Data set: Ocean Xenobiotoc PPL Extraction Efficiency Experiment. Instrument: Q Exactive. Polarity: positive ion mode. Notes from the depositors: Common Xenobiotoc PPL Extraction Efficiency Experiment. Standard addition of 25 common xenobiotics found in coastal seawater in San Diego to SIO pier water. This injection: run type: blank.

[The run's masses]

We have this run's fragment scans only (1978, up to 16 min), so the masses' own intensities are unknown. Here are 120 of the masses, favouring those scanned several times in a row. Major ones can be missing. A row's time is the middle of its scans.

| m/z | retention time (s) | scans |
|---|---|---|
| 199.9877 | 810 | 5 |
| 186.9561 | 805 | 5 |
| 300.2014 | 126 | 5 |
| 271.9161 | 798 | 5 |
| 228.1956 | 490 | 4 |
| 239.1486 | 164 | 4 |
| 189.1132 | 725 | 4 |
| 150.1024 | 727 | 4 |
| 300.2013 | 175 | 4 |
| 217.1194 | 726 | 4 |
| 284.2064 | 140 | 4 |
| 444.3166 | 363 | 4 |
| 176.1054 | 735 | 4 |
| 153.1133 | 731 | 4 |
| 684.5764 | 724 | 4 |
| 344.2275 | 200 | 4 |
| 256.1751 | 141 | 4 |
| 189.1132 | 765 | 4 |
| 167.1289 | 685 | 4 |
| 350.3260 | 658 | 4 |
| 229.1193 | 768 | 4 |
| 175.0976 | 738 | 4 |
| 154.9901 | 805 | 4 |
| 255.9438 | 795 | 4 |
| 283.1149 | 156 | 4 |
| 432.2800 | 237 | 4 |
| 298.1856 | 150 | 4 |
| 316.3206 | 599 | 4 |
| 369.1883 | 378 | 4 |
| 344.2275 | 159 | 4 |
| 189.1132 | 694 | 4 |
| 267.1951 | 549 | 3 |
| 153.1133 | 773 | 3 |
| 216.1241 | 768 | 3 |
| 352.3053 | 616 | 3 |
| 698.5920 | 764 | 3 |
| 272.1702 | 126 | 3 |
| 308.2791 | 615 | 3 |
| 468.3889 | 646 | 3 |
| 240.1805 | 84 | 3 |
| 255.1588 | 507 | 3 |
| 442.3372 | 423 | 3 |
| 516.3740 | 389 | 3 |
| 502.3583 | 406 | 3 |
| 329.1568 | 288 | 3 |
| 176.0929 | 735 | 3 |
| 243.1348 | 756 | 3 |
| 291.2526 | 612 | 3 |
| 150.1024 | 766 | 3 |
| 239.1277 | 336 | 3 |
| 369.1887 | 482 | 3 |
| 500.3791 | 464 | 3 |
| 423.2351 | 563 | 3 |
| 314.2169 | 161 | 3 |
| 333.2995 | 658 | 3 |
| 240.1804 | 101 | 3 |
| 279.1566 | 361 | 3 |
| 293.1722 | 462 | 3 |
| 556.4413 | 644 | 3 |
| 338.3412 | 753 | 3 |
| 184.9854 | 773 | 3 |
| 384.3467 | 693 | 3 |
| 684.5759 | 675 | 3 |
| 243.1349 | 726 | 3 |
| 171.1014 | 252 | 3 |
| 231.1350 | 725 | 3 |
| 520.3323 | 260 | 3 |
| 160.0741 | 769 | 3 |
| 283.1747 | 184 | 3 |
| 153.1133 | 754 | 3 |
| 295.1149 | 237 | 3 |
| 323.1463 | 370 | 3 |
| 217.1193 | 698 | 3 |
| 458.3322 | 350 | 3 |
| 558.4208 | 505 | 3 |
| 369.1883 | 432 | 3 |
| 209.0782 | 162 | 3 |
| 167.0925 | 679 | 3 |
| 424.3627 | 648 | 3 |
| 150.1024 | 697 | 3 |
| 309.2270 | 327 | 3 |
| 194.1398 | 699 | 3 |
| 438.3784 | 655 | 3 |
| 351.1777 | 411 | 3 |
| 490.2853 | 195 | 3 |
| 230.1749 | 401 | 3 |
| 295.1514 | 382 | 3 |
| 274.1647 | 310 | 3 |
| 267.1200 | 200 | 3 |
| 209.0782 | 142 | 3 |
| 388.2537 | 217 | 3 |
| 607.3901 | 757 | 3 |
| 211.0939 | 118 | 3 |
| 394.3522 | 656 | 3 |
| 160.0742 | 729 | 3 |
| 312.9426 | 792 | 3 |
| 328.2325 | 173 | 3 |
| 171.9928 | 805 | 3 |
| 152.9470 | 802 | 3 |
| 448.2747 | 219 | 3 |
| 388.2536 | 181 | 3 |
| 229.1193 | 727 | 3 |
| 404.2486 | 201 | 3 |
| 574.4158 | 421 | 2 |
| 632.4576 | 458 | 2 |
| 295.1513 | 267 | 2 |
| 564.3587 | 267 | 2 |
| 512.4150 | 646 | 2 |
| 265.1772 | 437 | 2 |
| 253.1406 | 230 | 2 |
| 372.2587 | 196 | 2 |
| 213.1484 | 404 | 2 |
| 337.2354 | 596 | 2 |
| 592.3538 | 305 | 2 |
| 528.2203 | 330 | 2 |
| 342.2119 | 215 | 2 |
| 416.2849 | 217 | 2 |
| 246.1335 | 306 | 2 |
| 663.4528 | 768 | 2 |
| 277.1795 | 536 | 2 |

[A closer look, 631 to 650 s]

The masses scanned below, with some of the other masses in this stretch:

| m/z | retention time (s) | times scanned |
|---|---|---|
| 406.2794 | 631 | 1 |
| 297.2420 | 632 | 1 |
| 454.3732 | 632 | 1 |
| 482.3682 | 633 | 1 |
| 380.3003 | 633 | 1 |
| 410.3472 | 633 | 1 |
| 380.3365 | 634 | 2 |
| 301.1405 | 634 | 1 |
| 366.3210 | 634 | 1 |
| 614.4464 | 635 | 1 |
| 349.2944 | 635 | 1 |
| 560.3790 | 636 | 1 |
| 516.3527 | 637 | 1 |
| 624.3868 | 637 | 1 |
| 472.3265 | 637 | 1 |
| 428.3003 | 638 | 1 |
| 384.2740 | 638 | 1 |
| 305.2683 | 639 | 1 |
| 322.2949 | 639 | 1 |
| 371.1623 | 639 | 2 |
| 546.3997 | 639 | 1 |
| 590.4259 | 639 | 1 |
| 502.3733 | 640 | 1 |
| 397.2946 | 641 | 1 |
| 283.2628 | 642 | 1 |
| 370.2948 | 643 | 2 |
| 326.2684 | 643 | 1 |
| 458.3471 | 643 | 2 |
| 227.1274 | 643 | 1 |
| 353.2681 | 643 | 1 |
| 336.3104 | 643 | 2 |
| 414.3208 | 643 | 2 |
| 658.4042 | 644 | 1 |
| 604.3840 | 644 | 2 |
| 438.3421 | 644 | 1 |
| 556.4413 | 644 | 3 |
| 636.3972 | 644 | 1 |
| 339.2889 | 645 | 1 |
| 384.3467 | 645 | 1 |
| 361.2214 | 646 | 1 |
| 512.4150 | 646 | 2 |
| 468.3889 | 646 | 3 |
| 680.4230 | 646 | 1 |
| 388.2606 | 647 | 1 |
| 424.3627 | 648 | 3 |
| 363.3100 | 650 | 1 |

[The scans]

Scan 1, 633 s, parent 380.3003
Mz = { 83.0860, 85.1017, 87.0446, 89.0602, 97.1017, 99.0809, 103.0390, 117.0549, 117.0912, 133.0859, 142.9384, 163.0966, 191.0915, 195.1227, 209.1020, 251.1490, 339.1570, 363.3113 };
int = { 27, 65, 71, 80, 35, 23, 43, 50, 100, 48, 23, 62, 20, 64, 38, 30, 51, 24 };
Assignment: Ion formula probably C19H42NO6+. Estimated probability 0.84.
Peaks:
  m/z 83.0860 C6H11+
  m/z 85.1017 C6H13+
  m/z 87.0446 C4H7O2+
  m/z 89.0602 C4H9O2+
  m/z 97.1017 C7H13+
  m/z 99.0809 C6H11O+
  m/z 103.0390 C4H7O3+
  m/z 117.0549 C5H9O3+
  m/z 117.0912 C6H13O2+
  m/z 133.0859 C6H13O3+
  m/z 163.0966 C7H15O4+
  m/z 191.0915 C8H15O5+
  m/z 195.1227 C8H19O5+ loss of C11H23NO
  m/z 209.1020 C8H17O6+ loss of C11H25N
  m/z 251.1490 C11H23O6+ loss of C8H19N

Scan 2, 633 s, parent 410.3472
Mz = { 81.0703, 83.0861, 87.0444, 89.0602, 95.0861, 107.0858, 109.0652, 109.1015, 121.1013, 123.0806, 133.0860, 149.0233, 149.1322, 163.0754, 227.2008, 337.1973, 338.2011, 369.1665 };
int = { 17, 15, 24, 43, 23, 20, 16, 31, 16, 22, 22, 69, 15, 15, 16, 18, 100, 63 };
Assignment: The ion is C21H48NO6+. Estimated probability 0.94. Likely class: Organooxygen compounds. This scan alone may not settle the call.
Peaks:
  m/z 81.0703 C6H9+
  m/z 83.0861 C6H11+
  m/z 87.0444 C4H7O2+
  m/z 95.0861 C7H11+
  m/z 107.0858 C8H11+
  m/z 109.0652 C7H9O+
  m/z 109.1015 C8H13+
  m/z 121.1013 C9H13+
  m/z 149.1322 C11H17+

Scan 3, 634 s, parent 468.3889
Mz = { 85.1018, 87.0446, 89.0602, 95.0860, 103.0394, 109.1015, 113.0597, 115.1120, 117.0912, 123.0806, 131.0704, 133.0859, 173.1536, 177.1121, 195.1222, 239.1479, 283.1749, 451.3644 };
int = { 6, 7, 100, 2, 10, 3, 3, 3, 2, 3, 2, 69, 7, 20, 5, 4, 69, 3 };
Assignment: C24H54NO7+; most likely C24H50O7 as [M+NH4]+. No structure assigned. Estimated probability 0.83. Likely class: Organooxygen compounds.
Peaks:
  m/z 85.1018 C6H13+
  m/z 87.0446 C4H7O2+
  m/z 103.0394 C4H7O3+
  m/z 173.1536 C10H21O2+
  m/z 283.1749 C12H27O7+ loss of C12H27N
Chance of each structure for C24H50O7 [M+NH4]+:
  Hexaethylene glycol monododecyl ether, CCCCCCCCCCCCOCCOCCOCCOCCOCCOCCO: 0.38
  CCCCCCCCCCC(C)OCCOCCOCCOCCOCCOCCO (in silico): 0.05
  other: 0.57

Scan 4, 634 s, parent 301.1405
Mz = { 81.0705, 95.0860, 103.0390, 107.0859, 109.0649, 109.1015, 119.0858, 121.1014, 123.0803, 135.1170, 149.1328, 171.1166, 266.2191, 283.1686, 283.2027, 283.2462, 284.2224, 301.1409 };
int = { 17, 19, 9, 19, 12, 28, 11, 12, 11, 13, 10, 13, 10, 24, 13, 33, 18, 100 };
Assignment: Ion formula probably C16H22NaO4+. Estimated probability 0.60.
Peaks:
  m/z 81.0705 C6H9+
  m/z 95.0860 C7H11+
  m/z 103.0390 C4H7O3+ loss of C12H15NaO
  m/z 107.0859 C8H11+ loss of C8H11NaO4
  m/z 109.0649 C7H9O+ loss of C9H13NaO3
  m/z 109.1015 C8H13+ loss of C8H9NaO4
  m/z 119.0858 C9H11+ loss of C7H11NaO4
  m/z 121.1014 C9H13+ loss of C7H9NaO4
  m/z 135.1170 C10H15+ loss of C6H7NaO4
  m/z 149.1328 C11H17+ loss of C5H5NaO4
  m/z 171.1166 C13H15+ loss of C3H7NaO4
  m/z 301.1409 C16H22NaO4+ precursor

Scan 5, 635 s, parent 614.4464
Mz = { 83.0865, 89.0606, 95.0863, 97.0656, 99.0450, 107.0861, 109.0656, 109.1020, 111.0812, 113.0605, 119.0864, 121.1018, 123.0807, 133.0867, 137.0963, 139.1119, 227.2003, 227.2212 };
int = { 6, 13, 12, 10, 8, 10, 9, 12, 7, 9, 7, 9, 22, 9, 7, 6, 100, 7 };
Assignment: [M+NH4]+ of C30H60O11; a weak lead is CCCCCCCCCCCC(=O)OCCOCCOCCOCCOCCOCCOCCOCCOCCO or something close to it. Estimated probability 0.57.
Peaks:
  m/z 83.0865 C6H11+
  m/z 89.0606 C4H9O2+
  m/z 95.0863 C7H11+
  m/z 97.0656 C6H9O+
  m/z 99.0450 C5H7O2+
  m/z 107.0861 C8H11+
  m/z 109.0656 C7H9O+
  m/z 109.1020 C8H13+
  m/z 111.0812 C7H11O+
  m/z 113.0605 C6H9O2+
  m/z 119.0864 C9H11+
  m/z 121.1018 C9H13+
  m/z 133.0867 C6H13O3+
  m/z 137.0963 C9H13O+
  m/z 139.1119 C9H15O+
  m/z 227.2003 C14H27O2+

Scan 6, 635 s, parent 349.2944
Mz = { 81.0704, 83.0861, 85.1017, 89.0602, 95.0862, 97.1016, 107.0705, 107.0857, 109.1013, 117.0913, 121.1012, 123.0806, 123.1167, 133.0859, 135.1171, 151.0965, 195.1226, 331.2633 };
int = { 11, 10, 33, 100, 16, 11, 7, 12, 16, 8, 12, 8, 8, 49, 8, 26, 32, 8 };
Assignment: [M+H]+ of C19H40O5; a weak lead is 2-[2-[2-(2-undecoxyethoxy)ethoxy]ethoxy]ethanol, CCCCCCCCCCCOCCOCCOCCOCCO or something close to it. Estimated probability 0.53. Likely class: Organooxygen compounds.
Peaks:
  m/z 81.0704 C6H9+
  m/z 83.0861 C6H11+
  m/z 85.1017 C6H13+
  m/z 95.0862 C7H11+
  m/z 97.1016 C7H13+
  m/z 107.0705 C4H11O3+
  m/z 107.0857 C8H11+
  m/z 109.1013 C8H13+
  m/z 117.0913 C6H13O2+
  m/z 121.1012 C9H13+
  m/z 123.1167 C9H15+
  m/z 135.1171 C10H15+
  m/z 151.0965 C6H15O4+ loss of C13H26O
  m/z 195.1226 C8H19O5+ loss of C11H22

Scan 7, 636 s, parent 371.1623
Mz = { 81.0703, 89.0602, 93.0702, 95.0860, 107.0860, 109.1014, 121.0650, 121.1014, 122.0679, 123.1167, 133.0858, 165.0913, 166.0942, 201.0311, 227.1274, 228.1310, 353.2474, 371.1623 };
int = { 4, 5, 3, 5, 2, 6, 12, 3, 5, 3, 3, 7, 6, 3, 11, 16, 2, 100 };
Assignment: By mass alone: 123.1167 C9H15+, 121.1014 C9H13+, 121.0650 C8H9O+, 109.1014 C8H13+, 107.0860 C8H11+, 95.0860 C7H11+, 93.0702 C7H9+, 89.0602 C4H9O2+, 81.0703 C6H9+. No formula scored well. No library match.

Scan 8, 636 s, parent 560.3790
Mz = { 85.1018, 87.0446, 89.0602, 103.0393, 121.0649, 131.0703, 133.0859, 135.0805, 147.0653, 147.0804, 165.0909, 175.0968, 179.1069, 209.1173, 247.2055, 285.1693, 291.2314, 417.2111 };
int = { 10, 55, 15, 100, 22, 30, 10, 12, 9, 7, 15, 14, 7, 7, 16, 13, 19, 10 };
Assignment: [M+NH4]+ of C29H50O9; a weak lead is CCCCCCCCCc1ccc(OCCOCCOCCOCCOCCOCCOCC(=O)O)cc1 or something close to it. Estimated probability 0.52.
Peaks:
  m/z 85.1018 C6H13+
  m/z 87.0446 C4H7O2+
  m/z 89.0602 C4H9O2+
  m/z 103.0393 C4H7O3+
  m/z 121.0649 C8H9O+
  m/z 131.0703 C6H11O3+
  m/z 133.0859 C6H13O3+
  m/z 135.0805 C9H11O+
  m/z 147.0653 C6H11O4+
  m/z 147.0804 C10H11O+
  m/z 165.0909 C10H13O2+
  m/z 175.0968 C8H15O4+
  m/z 179.1069 C11H15O2+
  m/z 209.1173 C12H17O3+
  m/z 247.2055 C17H27O+
Chance of each structure for C29H50O9 [M+NH4]+:
  CCCCCCCCCc1ccc(OCCOCCOCCOCCOCCOCCOCC(=O)O)cc1: 0.36
  CCC(C)CCC(CC)c1ccc(OCCOCCOCCOCCOCCOCCOCC(=O)O)cc1: 0.08
  other: 0.56

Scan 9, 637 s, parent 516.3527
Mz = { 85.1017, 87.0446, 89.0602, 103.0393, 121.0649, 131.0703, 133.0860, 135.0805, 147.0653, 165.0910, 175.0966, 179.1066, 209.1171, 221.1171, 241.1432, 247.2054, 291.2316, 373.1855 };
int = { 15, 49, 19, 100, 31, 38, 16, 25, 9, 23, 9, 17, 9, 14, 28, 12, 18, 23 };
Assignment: [M+NH4]+ of C27H46O8; a weak lead is CCCCCCCCCc1ccc(OCCOCCOCCOCCOCCOCC(=O)O)cc1 or something close to it. Estimated probability 0.52.
Peaks:
  m/z 85.1017 C6H13+
  m/z 87.0446 C4H7O2+
  m/z 103.0393 C4H7O3+
  m/z 121.0649 C8H9O+
  m/z 131.0703 C6H11O3+
  m/z 135.0805 C9H11O+
  m/z 147.0653 C6H11O4+
  m/z 165.0910 C10H13O2+
  m/z 175.0966 C8H15O4+
  m/z 179.1066 C11H15O2+
  m/z 209.1171 C12H17O3+
  m/z 221.1171 C13H17O3+
  m/z 241.1432 C13H21O4+
  m/z 247.2054 C17H27O+
  m/z 291.2316 C19H31O2+
  m/z 373.1855 C18H29O8+ loss of C9H21N
Chance of each structure for C27H46O8 [M+NH4]+:
  CCCCCCCCCc1ccc(OCCOCCOCCOCCOCCOCC(=O)O)cc1: 0.42
  CCC(C)CCC(CC)c1ccc(OCCOCCOCCOCCOCCOCC(=O)O)cc1: 0.08
  other: 0.50

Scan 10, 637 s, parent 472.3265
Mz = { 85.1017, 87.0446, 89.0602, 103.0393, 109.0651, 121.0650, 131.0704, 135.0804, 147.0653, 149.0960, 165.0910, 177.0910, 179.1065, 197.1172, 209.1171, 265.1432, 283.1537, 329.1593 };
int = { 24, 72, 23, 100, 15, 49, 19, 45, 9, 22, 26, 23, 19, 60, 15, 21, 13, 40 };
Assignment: [M+NH4]+ of C25H42O7; a weak lead is CCCCCCCCCc1ccc(OCCOCCOCCOCCOCC(=O)O)cc1 or something close to it. Estimated probability 0.52.
Peaks:
  m/z 85.1017 C6H13+
  m/z 87.0446 C4H7O2+
  m/z 103.0393 C4H7O3+
  m/z 109.0651 C7H9O+
  m/z 121.0650 C8H9O+
  m/z 131.0704 C6H11O3+
  m/z 135.0804 C9H11O+
  m/z 147.0653 C6H11O4+
  m/z 149.0960 C10H13O+
  m/z 165.0910 C10H13O2+
  m/z 177.0910 C11H13O2+
  m/z 179.1065 C11H15O2+
  m/z 197.1172 C11H17O3+
  m/z 209.1171 C12H17O3+
  m/z 283.1537 C15H23O5+ loss of C10H23NO2
  m/z 329.1593 C16H25O7+ loss of C9H21N
Chance of each structure for C25H42O7 [M+NH4]+:
  CCCCCCCCCc1ccc(OCCOCCOCCOCCOCC(=O)O)cc1: 0.21
  CCC(C)CCC(CC)c1ccc(OCCOCCOCCOCCOCC(=O)O)cc1: 0.09
  CCCCCCC(C)(C)c1ccc(OCCOCCOCCOCCOCC(=O)O)cc1 (in silico): 0.05
  other: 0.65

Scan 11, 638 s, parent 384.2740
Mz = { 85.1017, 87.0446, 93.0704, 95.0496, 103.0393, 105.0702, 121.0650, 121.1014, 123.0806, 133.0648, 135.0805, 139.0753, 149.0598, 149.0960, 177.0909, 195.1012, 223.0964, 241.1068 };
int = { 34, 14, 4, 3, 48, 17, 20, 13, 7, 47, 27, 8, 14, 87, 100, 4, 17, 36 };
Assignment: C21H38NO5+; most likely C21H34O5 as [M+NH4]+. No structure assigned. Estimated probability 0.90.
Peaks:
  m/z 85.1017 C6H13+
  m/z 87.0446 C4H7O2+
  m/z 103.0393 C4H7O3+
  m/z 105.0702 C8H9+
  m/z 121.0650 C8H9O+
  m/z 121.1014 C9H13+
  m/z 133.0648 C9H9O+
  m/z 135.0805 C9H11O+
  m/z 139.0753 C8H11O2+
  m/z 149.0598 C9H9O2+
  m/z 149.0960 C10H13O+
  m/z 177.0909 C11H13O2+
  m/z 241.1068 C12H17O5+ loss of C9H21N

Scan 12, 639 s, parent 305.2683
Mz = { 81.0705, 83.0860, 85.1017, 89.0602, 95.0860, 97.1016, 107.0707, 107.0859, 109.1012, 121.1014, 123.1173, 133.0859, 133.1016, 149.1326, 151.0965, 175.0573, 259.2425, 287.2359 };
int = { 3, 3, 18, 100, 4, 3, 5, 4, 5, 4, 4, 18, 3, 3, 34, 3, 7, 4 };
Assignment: [M+H]+ of C17H36O4; a weak lead is 2-[2-(2-undecoxyethoxy)ethoxy]ethanol, CCCCCCCCCCCOCCOCCOCCO or something close to it. Estimated probability 0.69.
Peaks:
  m/z 85.1017 C6H13+
  m/z 95.0860 C7H11+
  m/z 107.0707 C4H11O3+ loss of C13H26O
  m/z 109.1012 C8H13+
  m/z 123.1173 C9H15+
  m/z 151.0965 C6H15O4+ loss of C11H22

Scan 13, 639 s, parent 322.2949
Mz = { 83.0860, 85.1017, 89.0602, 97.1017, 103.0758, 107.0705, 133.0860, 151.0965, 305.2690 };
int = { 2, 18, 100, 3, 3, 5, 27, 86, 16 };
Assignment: Appears at about the same time as scan 12, and the two masses fit one molecule, C17H36O4, as [M+H]+ there and [M+NH4]+ here. [M+NH4]+ of C17H36O4; a weak lead is 2-[2-(2-undecoxyethoxy)ethoxy]ethanol, CCCCCCCCCCCOCCOCCOCCO or something close to it. Estimated probability 0.69. Likely class: Organooxygen compounds.
Peaks:
  m/z 85.1017 C6H13+
  m/z 107.0705 C4H11O3+
  m/z 151.0965 C6H15O4+ loss of C11H25N
  m/z 305.2690 C17H37O4+ loss of NH3

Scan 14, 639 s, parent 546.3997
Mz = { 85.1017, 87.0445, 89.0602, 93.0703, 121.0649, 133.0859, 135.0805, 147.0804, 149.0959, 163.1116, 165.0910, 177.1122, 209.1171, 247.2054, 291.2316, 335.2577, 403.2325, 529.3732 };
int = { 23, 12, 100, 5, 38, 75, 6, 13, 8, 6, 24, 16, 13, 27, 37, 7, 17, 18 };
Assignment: [M+NH4]+ of C29H52O8; a weak lead is CCCCCCCCCc1ccc(OCCOCCOCCOCCOCCOCCOCCO)cc1 or something close to it. Estimated probability 0.52. Likely class: Benzene and substituted derivatives.
Peaks:
  m/z 85.1017 C6H13+
  m/z 87.0445 C4H7O2+
  m/z 93.0703 C7H9+
  m/z 121.0649 C8H9O+
  m/z 135.0805 C9H11O+
  m/z 147.0804 C10H11O+
  m/z 149.0959 C10H13O+
  m/z 163.1116 C11H15O+
  m/z 165.0910 C10H13O2+
  m/z 209.1171 C12H17O3+
  m/z 247.2054 C17H27O+
  m/z 291.2316 C19H31O2+
  m/z 403.2325 C20H35O8+ loss of C9H21N
  m/z 529.3732 C29H53O8+ loss of NH3
Chance of each structure for C29H52O8 [M+NH4]+:
  CCCCCCCCCc1ccc(OCCOCCOCCOCCOCCOCCOCCO)cc1: 0.22
  CCCCCCC(C)(C)c1ccc(OCCOCCOCCOCCOCCOCCOCCO)cc1: 0.18
  other: 0.60

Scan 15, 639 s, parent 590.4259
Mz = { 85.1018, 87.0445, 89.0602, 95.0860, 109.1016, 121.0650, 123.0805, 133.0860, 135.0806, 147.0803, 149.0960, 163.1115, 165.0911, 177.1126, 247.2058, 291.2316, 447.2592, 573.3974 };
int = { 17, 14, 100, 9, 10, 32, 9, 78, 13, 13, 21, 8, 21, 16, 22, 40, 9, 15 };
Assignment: [M+NH4]+ of C31H56O9; a weak lead is CCCCCCCCCc1ccc(OCCOCCOCCOCCOCCOCCOCCOCCO)cc1 or something close to it. Estimated probability 0.52. Likely class: Phenol ethers.
Peaks:
  m/z 85.1018 C6H13+
  m/z 87.0445 C4H7O2+
  m/z 95.0860 C7H11+
  m/z 109.1016 C8H13+
  m/z 121.0650 C8H9O+
  m/z 135.0806 C9H11O+
  m/z 147.0803 C10H11O+
  m/z 149.0960 C10H13O+
  m/z 163.1115 C11H15O+
  m/z 165.0911 C10H13O2+
  m/z 247.2058 C17H27O+
  m/z 291.2316 C19H31O2+
  m/z 447.2592 C22H39O9+ loss of C9H21N
Chance of each structure for C31H56O9 [M+NH4]+:
  CCCCCCCCCc1ccc(OCCOCCOCCOCCOCCOCCOCCOCCO)cc1: 0.30
  CCCCCCC(C)(C)c1ccc(OCCOCCOCCOCCOCCOCCOCCOCCO)cc1: 0.20
  other: 0.50

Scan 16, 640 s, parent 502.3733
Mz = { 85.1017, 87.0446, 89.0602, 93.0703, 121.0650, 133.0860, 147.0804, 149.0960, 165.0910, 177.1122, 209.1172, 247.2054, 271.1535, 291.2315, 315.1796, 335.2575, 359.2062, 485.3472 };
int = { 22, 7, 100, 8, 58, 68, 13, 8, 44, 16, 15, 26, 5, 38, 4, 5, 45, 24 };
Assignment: C27H52NO7+; most likely C27H48O7 as [M+NH4]+. No structure assigned. Estimated probability 1.00. Likely class: Benzene and substituted derivatives.
Peaks:
  m/z 85.1017 C6H13+
  m/z 87.0446 C4H7O2+
  m/z 93.0703 C7H9+
  m/z 121.0650 C8H9O+
  m/z 147.0804 C10H11O+
  m/z 149.0960 C10H13O+
  m/z 165.0910 C10H13O2+
  m/z 209.1172 C12H17O3+
  m/z 247.2054 C17H27O+
  m/z 359.2062 C18H31O7+ loss of C9H21N
  m/z 485.3472 C27H49O7+ loss of NH3
Chance of each structure for C27H48O7 [M+NH4]+:
  CCCCCCC(C)(C)c1ccc(OCCOCCOCCOCCOCCOCCO)cc1: 0.21
  CCCCCCCCCc1ccc(OCCOCCOCCOCCOCCOCCO)cc1: 0.14
  other: 0.65

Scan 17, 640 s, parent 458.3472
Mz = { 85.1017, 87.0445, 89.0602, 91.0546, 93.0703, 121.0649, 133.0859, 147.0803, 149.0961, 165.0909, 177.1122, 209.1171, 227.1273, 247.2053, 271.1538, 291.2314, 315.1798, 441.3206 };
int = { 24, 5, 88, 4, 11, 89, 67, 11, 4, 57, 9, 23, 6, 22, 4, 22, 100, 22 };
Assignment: The ion is C25H48NO6+. Estimated probability 1.00. Likely class: Benzene and substituted derivatives.
Peaks:
  m/z 85.1017 C6H13+
  m/z 87.0445 C4H7O2+
  m/z 93.0703 C7H9+
  m/z 121.0649 C8H9O+
  m/z 147.0803 C10H11O+
  m/z 165.0909 C10H13O2+
  m/z 209.1171 C12H17O3+
  m/z 271.1538 C14H23O5+ loss of C11H25NO
  m/z 441.3206 C25H45O6+ loss of NH3

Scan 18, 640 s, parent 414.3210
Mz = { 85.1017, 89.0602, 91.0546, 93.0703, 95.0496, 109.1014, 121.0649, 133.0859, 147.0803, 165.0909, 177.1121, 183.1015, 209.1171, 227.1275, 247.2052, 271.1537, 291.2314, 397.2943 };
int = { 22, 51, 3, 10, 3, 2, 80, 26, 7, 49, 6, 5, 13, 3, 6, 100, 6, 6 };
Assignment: C23H44NO5+; most likely C23H40O5 as [M+NH4]+. No structure assigned. Estimated probability 1.00.
Peaks:
  m/z 85.1017 C6H13+
  m/z 93.0703 C7H9+
  m/z 121.0649 C8H9O+
  m/z 147.0803 C10H11O+
  m/z 165.0909 C10H13O2+
  m/z 183.1015 C10H15O3+
  m/z 209.1171 C12H17O3+
  m/z 271.1537 C14H23O5+ loss of C9H21N

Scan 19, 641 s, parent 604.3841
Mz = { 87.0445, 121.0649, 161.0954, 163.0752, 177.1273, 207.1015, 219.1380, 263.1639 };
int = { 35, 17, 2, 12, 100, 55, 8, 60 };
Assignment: Likely Cc1cc(CCC(=O)OCCOCCOCCOC(=O)CCc2cc(C)c(O)c(C(C)(C)C)c2)cc(C(C)(C)C)c1O (C34H50O8, [M+NH4]+). Estimated probability 0.85. Likely class: Benzene and substituted derivatives.
Peaks:
  m/z 87.0445 C4H7O2+
  m/z 121.0649 C8H9O+
  m/z 163.0752 C10H11O2+
  m/z 177.1273 C12H17O+ (piece *Cc1cc(C)c(O)c(C(C)(C)C)c1)
  m/z 207.1015 C12H15O3+
  m/z 219.1380 C14H19O2+ (piece *C(=O)CCc1cc(C)c(O)c(C(C)(C)C)c1)
  m/z 263.1639 C16H23O3+ (piece *CCOC(=O)CCc1cc(C)c(O)c(C(C)(C)C)c1)
Chance of each structure for C34H50O8 [M+NH4]+:
  Cc1cc(CCC(=O)OCCOCCOCCOC(=O)CCc2cc(C)c(O)c(C(C)(C)C)c2)cc(C(C)(C)C)c1O: 0.85
  other: 0.15

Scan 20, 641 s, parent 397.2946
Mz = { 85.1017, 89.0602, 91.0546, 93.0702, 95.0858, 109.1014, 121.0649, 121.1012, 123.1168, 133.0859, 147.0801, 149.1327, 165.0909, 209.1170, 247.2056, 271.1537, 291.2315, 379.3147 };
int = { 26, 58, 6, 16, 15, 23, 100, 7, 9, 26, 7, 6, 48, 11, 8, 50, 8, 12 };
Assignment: Appears at about the same time as scan 18, and the two masses fit one molecule, C23H40O5, as [M+NH4]+ there and [M+H]+ here. The ion is then C23H41O5+.
Peaks:
  m/z 85.1017 C6H13+
  m/z 91.0546 C7H7+
  m/z 93.0702 C7H9+
  m/z 95.0858 C7H11+
  m/z 109.1014 C8H13+
  m/z 121.0649 C8H9O+
  m/z 121.1012 C9H13+
  m/z 123.1168 C9H15+
  m/z 147.0801 C10H11O+
  m/z 149.1327 C11H17+
  m/z 165.0909 C10H13O2+
  m/z 209.1170 C12H17O3+ loss of C11H24O2
  m/z 247.2056 C17H27O+ loss of C6H14O4
  m/z 271.1537 C14H23O5+ loss of C9H18
  m/z 291.2315 C19H31O2+ loss of C4H10O3
Chance of each structure for C23H40O5 [M+H]+:
  CCCCCCC(C)(C)c1ccc(OCCOCCOCCOCCO)cc1: 0.25
  nonoxynol 4, CCCCCCCCCc1ccc(OCCOCCOCCOCCO)cc1: 0.19
  other: 0.56

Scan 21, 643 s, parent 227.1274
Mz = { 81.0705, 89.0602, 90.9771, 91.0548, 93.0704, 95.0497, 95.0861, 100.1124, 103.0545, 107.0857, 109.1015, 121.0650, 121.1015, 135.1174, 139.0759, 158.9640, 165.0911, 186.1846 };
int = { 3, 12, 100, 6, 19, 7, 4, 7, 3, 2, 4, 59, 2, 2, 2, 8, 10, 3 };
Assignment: Ion formula probably C12H19O4+. Estimated probability 0.88.
Peaks:
  m/z 89.0602 C4H9O2+ loss of C8H10O2
  m/z 91.0548 C7H7+ loss of C5H12O4
  m/z 93.0704 C7H9+ loss of C5H10O4
  m/z 95.0497 C6H7O+ loss of C6H12O3
  m/z 121.0650 C8H9O+ loss of C4H10O3
  m/z 165.0911 C10H13O2+ loss of C2H6O2

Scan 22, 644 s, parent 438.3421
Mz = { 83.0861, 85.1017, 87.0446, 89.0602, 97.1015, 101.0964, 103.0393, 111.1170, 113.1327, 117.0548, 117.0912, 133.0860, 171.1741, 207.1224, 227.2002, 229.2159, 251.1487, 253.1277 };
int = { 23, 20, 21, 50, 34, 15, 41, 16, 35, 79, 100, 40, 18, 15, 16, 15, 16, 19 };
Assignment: C22H48NO7+; most likely C22H44O7 as [M+NH4]+. No structure assigned. Estimated probability 0.82.
Peaks:
  m/z 83.0861 C6H11+
  m/z 85.1017 C6H13+
  m/z 87.0446 C4H7O2+
  m/z 89.0602 C4H9O2+
  m/z 97.1015 C7H13+
  m/z 101.0964 C6H13O+
  m/z 103.0393 C4H7O3+
  m/z 111.1170 C8H15+
  m/z 113.1327 C8H17+
  m/z 117.0548 C5H9O3+
  m/z 117.0912 C6H13O2+
  m/z 133.0860 C6H13O3+
  m/z 171.1741 C11H23O+
  m/z 207.1224 C9H19O5+
  m/z 227.2002 C14H27O2+
  m/z 229.2159 C14H29O2+
  m/z 251.1487 C11H23O6+ loss of C11H25NO

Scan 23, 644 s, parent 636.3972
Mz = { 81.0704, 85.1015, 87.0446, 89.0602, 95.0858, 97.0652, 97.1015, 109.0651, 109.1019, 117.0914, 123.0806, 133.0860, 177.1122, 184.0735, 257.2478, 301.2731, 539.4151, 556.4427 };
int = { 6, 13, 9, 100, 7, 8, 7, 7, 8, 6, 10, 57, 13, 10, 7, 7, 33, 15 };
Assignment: [M+NH4]+ of C28H58O12S; a weak lead is CCCCCCCCCCCCOCCOCCOCCOCCOCCOCCOCCOCCOS(=O)(=O)O or something close to it. Estimated probability 0.70. Likely class: Organic sulfuric acids and derivatives.
Peaks:
  m/z 81.0704 C6H9+
  m/z 85.1015 C6H13+
  m/z 87.0446 C4H7O2+
  m/z 89.0602 C4H9O2+
  m/z 95.0858 C7H11+
  m/z 97.0652 C6H9O+
  m/z 97.1015 C7H13+
  m/z 109.0651 C7H9O+
  m/z 109.1019 C8H13+
  m/z 117.0914 C6H13O2+
  m/z 133.0860 C6H13O3+
  m/z 177.1122 C8H17O4+
  m/z 257.2478 C16H33O2+
  m/z 539.4151 C28H59O9+ loss of H3NO3S

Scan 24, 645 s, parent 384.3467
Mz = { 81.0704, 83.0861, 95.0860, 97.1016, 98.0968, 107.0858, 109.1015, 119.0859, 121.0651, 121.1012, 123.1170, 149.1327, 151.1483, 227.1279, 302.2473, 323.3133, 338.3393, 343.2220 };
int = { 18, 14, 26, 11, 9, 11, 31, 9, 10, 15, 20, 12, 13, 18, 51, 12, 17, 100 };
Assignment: The ion is C23H46NO3+.

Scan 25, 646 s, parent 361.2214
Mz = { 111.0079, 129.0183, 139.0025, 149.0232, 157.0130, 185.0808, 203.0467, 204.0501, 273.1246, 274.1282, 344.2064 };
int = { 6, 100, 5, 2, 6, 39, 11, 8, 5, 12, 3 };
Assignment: Likely Tributyl citrate, CCCCOC(=O)CC(O)(CC(=O)OCCCC)C(=O)OCCCC (C18H32O7, [M+H]+). Estimated probability 0.80.
Peaks:
  m/z 111.0079 C5H3O3+
  m/z 129.0183 C5H5O4+
  m/z 157.0130 C6H5O5+
  m/z 185.0808 C9H13O4+ loss of C9H20O3
Chance of each structure for C18H32O7 [M+H]+:
  Tributyl citrate, CCCCOC(=O)CC(O)(CC(=O)OCCCC)C(=O)OCCCC: 0.80
  tris(2-methylpropyl) 2-hydroxypropane-1,2,3-tricarboxylate, CC(C)COC(=O)CC(O)(CC(=O)OCC(C)C)C(=O)OCC(C)C: 0.05
  other: 0.15

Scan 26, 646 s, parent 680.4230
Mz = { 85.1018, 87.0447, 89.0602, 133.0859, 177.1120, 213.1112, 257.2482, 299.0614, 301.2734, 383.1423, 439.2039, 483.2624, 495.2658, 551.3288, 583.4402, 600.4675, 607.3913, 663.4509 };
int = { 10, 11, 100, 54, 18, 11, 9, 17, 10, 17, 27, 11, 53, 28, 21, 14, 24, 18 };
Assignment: [M+NH4]+ of C30H62O13S; a weak lead is CCCCCCCCCCCCOCCOCCOCCOCCOCCOCCOCCOCCOCCOS(=O)(=O)O or something close to it.

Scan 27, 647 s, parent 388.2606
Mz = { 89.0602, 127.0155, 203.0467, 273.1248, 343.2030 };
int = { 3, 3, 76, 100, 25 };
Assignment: C20H39NO4P+; most likely C20H35O4P as [M+NH4]+. No structure assigned. Estimated probability 0.82. Likely class: Organic phosphoric acids and derivatives.
Peaks:
  m/z 203.0467 C8H12O4P+ loss of C12H27N
  m/z 273.1248 C13H22O4P+ loss of C7H17N
  m/z 343.2030 C18H32O4P+ loss of C2H7N

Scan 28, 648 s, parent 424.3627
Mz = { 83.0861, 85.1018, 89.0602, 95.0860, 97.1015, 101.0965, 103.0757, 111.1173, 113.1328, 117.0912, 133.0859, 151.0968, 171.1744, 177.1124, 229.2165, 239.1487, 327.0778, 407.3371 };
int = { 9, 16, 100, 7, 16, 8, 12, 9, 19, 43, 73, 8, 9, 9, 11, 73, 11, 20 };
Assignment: Likely Laureth-5, CCCCCCCCCCCCOCCOCCOCCOCCOCCO or a close isomer (C22H46O6, [M+NH4]+). Estimated probability 0.77. Likely class: Organooxygen compounds.
Peaks:
  m/z 83.0861 C6H11+
  m/z 85.1018 C6H13+
  m/z 95.0860 C7H11+
  m/z 97.1015 C7H13+
  m/z 101.0965 C6H13O+
  m/z 103.0757 C5H11O2+
  m/z 111.1173 C8H15+
  m/z 113.1328 C8H17+
  m/z 117.0912 C6H13O2+
  m/z 151.0968 C6H15O4+
  m/z 171.1744 C11H23O+
  m/z 229.2165 C14H29O2+
  m/z 239.1487 C10H23O6+ loss of C12H27N
  m/z 407.3371 C22H47O6+ loss of NH3

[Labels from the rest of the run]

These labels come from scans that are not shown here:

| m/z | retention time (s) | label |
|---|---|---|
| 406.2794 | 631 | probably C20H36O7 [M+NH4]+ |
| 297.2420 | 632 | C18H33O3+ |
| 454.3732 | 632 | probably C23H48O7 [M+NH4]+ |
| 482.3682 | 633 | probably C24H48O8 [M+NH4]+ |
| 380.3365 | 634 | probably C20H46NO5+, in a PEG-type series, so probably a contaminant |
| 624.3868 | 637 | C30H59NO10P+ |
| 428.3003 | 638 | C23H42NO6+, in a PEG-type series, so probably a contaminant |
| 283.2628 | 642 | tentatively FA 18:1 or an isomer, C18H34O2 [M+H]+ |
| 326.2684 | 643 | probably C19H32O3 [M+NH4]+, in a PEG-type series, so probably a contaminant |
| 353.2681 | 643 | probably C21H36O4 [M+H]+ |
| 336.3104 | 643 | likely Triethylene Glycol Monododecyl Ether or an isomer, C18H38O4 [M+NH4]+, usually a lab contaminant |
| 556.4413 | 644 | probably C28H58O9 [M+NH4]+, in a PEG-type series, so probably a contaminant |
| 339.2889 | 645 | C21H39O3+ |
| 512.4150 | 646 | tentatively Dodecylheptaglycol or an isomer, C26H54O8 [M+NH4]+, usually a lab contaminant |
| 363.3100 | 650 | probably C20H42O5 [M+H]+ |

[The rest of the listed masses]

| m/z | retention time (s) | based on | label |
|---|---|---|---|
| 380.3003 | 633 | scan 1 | tentatively C19H42NO6+ |
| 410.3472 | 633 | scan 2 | probably C21H48NO6+ |
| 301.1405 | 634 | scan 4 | tentatively C16H22NaO4+ |
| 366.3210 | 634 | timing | probably [M+NH4]+ of the molecule that gives 349.2944 (C19H40O5), usually a lab contaminant |
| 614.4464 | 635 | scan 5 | tentatively CCCCCCCCCCCC(=O)OCCOCCOCCOCCOCCOCCOCCOCCOCCO or an isomer, C30H60O11 [M+NH4]+, usually a lab contaminant |
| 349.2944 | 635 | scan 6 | tentatively 2-[2-[2-(2-undecoxyethoxy)ethoxy]ethoxy]ethanol or an isomer, C19H40O5 [M+H]+, usually a lab contaminant |
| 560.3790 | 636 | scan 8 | tentatively CCCCCCCCCc1ccc(OCCOCCOCCOCCOCCOCCOCC(=O)O)cc1 or an isomer, C29H50O9 [M+NH4]+, usually a lab contaminant |
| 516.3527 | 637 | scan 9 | tentatively CCCCCCCCCc1ccc(OCCOCCOCCOCCOCCOCC(=O)O)cc1 or an isomer, C27H46O8 [M+NH4]+, usually a lab contaminant |
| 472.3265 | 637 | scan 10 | tentatively CCCCCCCCCc1ccc(OCCOCCOCCOCCOCC(=O)O)cc1 or an isomer, C25H42O7 [M+NH4]+, usually a lab contaminant |
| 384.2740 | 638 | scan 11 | probably C21H34O5 [M+NH4]+, in a PEG-type series, so probably a contaminant |
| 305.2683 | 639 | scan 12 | tentatively 2-[2-(2-undecoxyethoxy)ethoxy]ethanol or an isomer, C17H36O4 [M+H]+, usually a lab contaminant |
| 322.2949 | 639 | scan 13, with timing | probably [M+NH4]+ of the molecule that gives 305.2683 (tentatively 2-[2-(2-undecoxyethoxy)ethoxy]ethanol or an isomer), usually a lab contaminant |
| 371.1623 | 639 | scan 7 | no label |
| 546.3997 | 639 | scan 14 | tentatively CCCCCCCCCc1ccc(OCCOCCOCCOCCOCCOCCOCCO)cc1 or an isomer, C29H52O8 [M+NH4]+, usually a lab contaminant |
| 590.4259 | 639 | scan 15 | tentatively CCCCCCCCCc1ccc(OCCOCCOCCOCCOCCOCCOCCOCCO)cc1 or an isomer, C31H56O9 [M+NH4]+, usually a lab contaminant |
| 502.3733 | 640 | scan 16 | probably C27H48O7 [M+NH4]+, in a PEG-type series, so probably a contaminant |
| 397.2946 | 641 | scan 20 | probably C23H40O5 [M+H]+ |
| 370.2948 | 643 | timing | probably [M+NH4]+ of the molecule that gives 353.2681 (C21H36O4) |
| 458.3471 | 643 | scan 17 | C25H48NO6+, in a PEG-type series, so probably a contaminant |
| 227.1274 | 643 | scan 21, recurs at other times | tentatively C12H19O4+ (perhaps background, or a peak's tail) |
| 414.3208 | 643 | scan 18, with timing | probably [M+NH4]+ of the molecule that gives 397.2946 (C23H40O5) |
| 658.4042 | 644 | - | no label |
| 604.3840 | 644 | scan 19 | likely Cc1cc(CCC(=O)OCCOCCOCCOC(=O)CCc2cc(C)c(O)c(C(C)(C)C)c2)cc(C(C)(C)C)c1O, C34H50O8 [M+NH4]+, usually a lab contaminant |
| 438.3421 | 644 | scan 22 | probably C22H44O7 [M+NH4]+ |
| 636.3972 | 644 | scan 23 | tentatively CCCCCCCCCCCCOCCOCCOCCOCCOCCOCCOCCOCCOS(=O)(=O)O or an isomer, C28H58O12S [M+NH4]+, usually a lab contaminant |
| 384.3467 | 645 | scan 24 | probably C23H46NO3+ |
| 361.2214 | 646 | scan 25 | likely Tributyl citrate, C18H32O7 [M+H]+, usually a lab contaminant |
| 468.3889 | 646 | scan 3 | probably C24H50O7 [M+NH4]+, in a PEG-type series, so probably a contaminant |
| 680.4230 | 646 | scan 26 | tentatively CCCCCCCCCCCCOCCOCCOCCOCCOCCOCCOCCOCCOCCOS(=O)(=O)O or an isomer, C30H62O13S [M+NH4]+, usually a lab contaminant |
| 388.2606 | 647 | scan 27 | probably C20H35O4P [M+NH4]+ |
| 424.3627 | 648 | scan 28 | likely Laureth-5 or an isomer, C22H46O6 [M+NH4]+, usually a lab contaminant |

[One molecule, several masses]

- At 635 s, 2 masses probably come from one molecule, tentatively 2-[2-[2-(2-undecoxyethoxy)ethoxy]ethoxy]ethanol or an isomer (C19H40O5), usually a lab contaminant: 349.2944 [M+H]+ and 366.3210 [M+NH4]+.
- At 639 s, 2 masses probably come from one molecule, tentatively 2-[2-(2-undecoxyethoxy)ethoxy]ethanol or an isomer (C17H36O4), usually a lab contaminant: 305.2683 [M+H]+ and 322.2949 [M+NH4]+.
- At 641 s, 2 masses probably come from one molecule, C23H40O5: 397.2946 [M+H]+ and 414.3208 [M+NH4]+.
- At 643 s, 2 masses probably come from one molecule, C21H36O4: 353.2681 [M+H]+ and 370.2948 [M+NH4]+.